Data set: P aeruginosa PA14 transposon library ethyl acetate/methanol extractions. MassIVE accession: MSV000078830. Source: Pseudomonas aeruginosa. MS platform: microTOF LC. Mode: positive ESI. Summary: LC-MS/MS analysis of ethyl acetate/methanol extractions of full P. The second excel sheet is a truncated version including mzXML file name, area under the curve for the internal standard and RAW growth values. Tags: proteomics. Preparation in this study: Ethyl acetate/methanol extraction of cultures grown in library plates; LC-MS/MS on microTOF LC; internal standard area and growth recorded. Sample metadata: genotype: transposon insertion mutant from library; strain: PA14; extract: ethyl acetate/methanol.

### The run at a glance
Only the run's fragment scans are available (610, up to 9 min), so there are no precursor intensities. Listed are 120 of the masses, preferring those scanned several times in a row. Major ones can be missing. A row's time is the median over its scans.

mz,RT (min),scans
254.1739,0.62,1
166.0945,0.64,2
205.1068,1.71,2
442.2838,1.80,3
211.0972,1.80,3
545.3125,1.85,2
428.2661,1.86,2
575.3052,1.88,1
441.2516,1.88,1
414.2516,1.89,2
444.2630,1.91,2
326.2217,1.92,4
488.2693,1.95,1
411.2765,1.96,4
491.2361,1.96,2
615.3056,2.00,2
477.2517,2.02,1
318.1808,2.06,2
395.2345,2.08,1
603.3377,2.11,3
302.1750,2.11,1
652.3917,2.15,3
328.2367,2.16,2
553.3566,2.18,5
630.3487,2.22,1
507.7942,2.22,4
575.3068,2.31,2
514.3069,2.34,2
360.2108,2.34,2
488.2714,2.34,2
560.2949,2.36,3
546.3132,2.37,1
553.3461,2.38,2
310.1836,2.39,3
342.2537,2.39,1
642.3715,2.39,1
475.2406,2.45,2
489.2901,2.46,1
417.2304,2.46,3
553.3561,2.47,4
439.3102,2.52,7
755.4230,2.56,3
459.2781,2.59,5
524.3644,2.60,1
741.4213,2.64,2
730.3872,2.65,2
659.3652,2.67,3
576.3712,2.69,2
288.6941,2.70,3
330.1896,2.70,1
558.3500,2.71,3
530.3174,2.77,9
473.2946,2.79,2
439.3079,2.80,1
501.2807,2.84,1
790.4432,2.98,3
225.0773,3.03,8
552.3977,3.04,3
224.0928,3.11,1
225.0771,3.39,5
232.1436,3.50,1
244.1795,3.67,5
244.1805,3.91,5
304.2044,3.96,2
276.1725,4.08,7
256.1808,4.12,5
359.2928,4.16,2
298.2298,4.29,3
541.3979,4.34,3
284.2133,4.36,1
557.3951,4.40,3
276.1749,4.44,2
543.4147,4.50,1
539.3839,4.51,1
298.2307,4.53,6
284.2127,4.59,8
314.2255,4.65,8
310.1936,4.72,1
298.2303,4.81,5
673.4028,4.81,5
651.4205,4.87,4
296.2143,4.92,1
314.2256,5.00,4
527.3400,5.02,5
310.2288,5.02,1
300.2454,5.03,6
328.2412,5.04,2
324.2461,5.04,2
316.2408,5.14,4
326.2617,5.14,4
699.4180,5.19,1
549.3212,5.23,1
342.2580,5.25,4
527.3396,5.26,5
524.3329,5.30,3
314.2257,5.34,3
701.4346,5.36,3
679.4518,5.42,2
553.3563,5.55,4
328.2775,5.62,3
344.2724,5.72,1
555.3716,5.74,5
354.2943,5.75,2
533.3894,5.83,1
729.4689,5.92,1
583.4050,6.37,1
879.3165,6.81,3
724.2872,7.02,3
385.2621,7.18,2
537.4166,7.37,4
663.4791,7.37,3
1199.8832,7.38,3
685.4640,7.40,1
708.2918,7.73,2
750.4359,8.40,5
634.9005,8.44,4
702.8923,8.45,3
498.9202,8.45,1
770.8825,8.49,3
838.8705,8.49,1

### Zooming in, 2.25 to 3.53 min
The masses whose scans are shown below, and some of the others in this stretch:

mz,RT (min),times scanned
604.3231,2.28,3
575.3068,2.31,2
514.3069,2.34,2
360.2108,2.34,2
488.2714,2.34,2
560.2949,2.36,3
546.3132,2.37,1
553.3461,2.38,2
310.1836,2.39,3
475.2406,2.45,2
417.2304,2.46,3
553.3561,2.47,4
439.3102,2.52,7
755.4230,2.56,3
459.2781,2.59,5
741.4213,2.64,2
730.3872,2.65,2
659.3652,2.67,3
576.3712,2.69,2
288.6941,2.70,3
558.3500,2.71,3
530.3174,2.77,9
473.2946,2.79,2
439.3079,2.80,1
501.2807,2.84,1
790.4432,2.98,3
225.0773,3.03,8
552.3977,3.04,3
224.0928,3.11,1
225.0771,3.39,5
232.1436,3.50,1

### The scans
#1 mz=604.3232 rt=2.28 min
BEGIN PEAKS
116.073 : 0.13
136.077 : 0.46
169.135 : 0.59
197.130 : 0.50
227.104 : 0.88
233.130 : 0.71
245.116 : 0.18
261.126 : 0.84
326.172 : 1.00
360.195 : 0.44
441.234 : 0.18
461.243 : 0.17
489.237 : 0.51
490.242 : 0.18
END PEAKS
Tentatively CC(C)C(N)C(=O)N1CCCC1C(=O)NC(Cc1ccc(O)cc1)C(=O)N1CCCC1C(=O)NC(CCC(N)=O)C(=O)O or a related isomer (C29H42N6O8, [M+H]+). What was isolated is the M+1 isotope of that ion.

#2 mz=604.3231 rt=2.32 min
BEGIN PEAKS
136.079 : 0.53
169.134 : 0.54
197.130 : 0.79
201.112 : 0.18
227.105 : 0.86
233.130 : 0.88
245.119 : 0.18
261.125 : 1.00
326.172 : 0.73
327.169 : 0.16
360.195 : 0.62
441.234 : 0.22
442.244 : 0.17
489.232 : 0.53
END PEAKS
Tentatively CC(C)C(N)C(=O)N1CCCC1C(=O)NC(Cc1ccc(O)cc1)C(=O)N1CCCC1C(=O)NC(CCC(N)=O)C(=O)O or a related isomer (C29H42N6O8, [M+H]+). What was isolated is the M+1 isotope of that ion.

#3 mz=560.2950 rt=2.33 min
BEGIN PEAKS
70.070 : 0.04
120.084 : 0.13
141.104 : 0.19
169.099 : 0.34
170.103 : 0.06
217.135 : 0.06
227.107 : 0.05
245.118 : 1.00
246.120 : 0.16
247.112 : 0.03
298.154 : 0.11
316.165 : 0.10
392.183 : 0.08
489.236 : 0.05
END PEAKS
C24H42N5O10+; most likely C24H41N5O10 as [M+H]+. No structure assigned. Likely class: Polypeptides. A better scan would help confirm this.
Candidates for C24H41N5O10 [M+H]+, with the chance of each: CCC(C)C(NC(=O)C(CCC(=O)O)NC(=O)C(N)C(C)O)C(=O)N1CCCC1C(=O)NC(C(=O)O)C(C)O (in silico): 0.10 | CC(C)CC(NC(=O)C(CCC(=O)O)NC(=O)C(N)C(C)O)C(=O)N1CCCC1C(=O)NC(C(=O)O)C(C)O (in silico): 0.06 | not listed: 0.84
Peak formulas, by exact mass: m/z 169.099 C13H13+ | m/z 217.135 C13H17N2O+ | m/z 227.107 C15H15O2+ | m/z 245.118 C15H17O3+ | m/z 316.165 C12H22N5O5+ | m/z 489.236 C24H33N4O7+

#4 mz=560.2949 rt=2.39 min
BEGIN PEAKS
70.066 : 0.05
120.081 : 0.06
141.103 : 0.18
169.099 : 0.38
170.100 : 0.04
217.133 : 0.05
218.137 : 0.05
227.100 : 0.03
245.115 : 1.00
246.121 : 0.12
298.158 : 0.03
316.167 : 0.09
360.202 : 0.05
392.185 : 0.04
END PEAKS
C24H42N5O10+; most likely C24H41N5O10 as [M+H]+. No structure assigned. Likely class: Polypeptides. A better scan would help confirm this.
Candidates for C24H41N5O10 [M+H]+, with the chance of each: CCC(C)C(NC(=O)C(CCC(=O)O)NC(=O)C(N)C(C)O)C(=O)N1CCCC1C(=O)NC(C(=O)O)C(C)O (in silico): 0.10 | CC(C)CC(NC(=O)C(CCC(=O)O)NC(=O)C(N)C(C)O)C(=O)N1CCCC1C(=O)NC(C(=O)O)C(C)O (in silico): 0.06 | not listed: 0.84
Peak formulas, by exact mass: m/z 70.066 C4H8N+ | m/z 120.081 C8H10N+ | m/z 141.103 C7H13N2O+ | m/z 169.099 C8H13N2O2+ | m/z 217.133 C13H17N2O+

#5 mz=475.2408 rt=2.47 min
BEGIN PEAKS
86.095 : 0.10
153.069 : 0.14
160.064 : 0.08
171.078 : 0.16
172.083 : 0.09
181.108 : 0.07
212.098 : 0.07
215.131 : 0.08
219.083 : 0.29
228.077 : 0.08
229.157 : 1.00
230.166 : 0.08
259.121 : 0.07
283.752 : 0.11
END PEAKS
Ion formula probably C20H35N4O9+. The call may need more than this one scan.
Peak formulas, by exact mass: m/z 86.095 C5H12N+ | m/z 153.069 C12H9+ | m/z 171.078 C7H11N2O3+ | m/z 228.077 C12H10N3O2+ | m/z 230.166 C14H20N3+

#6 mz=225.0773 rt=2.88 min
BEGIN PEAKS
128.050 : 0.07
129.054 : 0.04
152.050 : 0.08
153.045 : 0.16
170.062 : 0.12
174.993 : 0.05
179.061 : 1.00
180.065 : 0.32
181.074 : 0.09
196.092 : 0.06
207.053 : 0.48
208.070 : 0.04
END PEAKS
Ion formula probably C12H9N4O+.

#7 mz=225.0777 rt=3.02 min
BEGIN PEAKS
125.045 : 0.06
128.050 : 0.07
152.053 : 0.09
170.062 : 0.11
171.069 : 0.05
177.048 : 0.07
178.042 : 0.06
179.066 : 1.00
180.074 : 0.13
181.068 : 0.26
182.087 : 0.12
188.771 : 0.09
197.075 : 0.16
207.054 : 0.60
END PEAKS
Ion formula probably C12H9N4O+. A better scan would help confirm this. Some main peaks are unassigned, so the spectrum may be mixed.

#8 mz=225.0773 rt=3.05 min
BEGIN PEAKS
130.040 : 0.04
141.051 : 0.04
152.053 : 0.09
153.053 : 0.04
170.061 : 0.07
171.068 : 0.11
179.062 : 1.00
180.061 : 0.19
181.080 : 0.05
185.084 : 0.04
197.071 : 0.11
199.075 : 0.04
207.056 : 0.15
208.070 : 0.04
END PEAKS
Ion formula probably C12H9N4O+. A better scan would help confirm this.

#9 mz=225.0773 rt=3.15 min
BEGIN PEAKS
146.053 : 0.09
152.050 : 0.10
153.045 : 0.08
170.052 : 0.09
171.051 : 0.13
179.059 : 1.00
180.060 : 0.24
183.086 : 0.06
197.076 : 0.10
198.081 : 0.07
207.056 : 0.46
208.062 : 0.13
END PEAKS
Ion formula probably C12H9N4O+. A better scan would help confirm this.

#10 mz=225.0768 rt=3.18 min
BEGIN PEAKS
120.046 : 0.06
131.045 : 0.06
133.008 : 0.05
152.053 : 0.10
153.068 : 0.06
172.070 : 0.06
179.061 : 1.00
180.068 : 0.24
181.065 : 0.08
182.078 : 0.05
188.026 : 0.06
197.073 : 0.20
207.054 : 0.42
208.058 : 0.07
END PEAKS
Ion formula probably C12H9N4O+.

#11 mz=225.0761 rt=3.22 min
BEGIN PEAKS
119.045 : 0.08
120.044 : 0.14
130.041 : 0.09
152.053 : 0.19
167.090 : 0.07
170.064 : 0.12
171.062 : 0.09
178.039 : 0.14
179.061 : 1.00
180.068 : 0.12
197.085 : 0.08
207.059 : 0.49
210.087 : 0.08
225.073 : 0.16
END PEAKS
Ion formula probably C12H9N4O+. A better scan would help confirm this.

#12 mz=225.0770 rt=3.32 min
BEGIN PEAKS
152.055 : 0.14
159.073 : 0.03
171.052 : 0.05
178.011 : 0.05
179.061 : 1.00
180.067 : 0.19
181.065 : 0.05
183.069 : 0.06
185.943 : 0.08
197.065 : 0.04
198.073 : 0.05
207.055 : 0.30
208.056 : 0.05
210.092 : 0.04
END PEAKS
Ion formula probably C12H9N4O+.

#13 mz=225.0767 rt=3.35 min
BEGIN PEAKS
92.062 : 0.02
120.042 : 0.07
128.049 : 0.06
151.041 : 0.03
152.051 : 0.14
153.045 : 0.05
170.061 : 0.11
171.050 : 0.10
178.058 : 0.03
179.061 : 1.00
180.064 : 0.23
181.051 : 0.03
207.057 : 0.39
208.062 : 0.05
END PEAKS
Ion formula probably C12H9N4O+.

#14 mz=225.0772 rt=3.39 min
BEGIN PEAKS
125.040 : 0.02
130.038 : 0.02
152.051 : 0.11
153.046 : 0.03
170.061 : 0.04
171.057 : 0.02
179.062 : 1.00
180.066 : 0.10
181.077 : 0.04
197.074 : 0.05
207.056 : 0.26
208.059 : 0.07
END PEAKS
Ion formula probably C12H9N4O+.

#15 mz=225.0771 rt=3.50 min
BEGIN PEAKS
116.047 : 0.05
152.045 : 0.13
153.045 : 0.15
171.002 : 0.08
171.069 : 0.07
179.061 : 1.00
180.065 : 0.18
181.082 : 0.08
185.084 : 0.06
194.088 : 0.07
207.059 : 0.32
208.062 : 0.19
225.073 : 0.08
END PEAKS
Ion formula probably C11H13O5+. A better scan would help confirm this. Some main peaks are unassigned, so the spectrum may be mixed.

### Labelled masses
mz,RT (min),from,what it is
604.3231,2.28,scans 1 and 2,perhaps an isotope peak of C29H43N6O8+
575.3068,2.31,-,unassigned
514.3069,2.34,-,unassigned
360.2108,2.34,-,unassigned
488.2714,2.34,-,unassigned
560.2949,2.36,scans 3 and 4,probably C24H41N5O10 [M+H]+
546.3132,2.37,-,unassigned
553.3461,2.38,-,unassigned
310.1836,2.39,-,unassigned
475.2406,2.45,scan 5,tentatively C20H35N4O9+
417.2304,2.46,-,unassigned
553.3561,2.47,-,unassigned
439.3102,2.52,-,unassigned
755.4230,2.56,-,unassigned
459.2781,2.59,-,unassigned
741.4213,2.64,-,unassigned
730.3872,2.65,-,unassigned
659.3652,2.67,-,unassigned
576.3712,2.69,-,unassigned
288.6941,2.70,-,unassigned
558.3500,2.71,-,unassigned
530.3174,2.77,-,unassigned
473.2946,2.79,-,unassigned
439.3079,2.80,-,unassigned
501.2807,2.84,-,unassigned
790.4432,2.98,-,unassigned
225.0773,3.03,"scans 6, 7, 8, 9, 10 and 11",tentatively C12H9N4O+
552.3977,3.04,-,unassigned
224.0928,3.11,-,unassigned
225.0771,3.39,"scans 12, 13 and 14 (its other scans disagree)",tentatively C12H9N4O+
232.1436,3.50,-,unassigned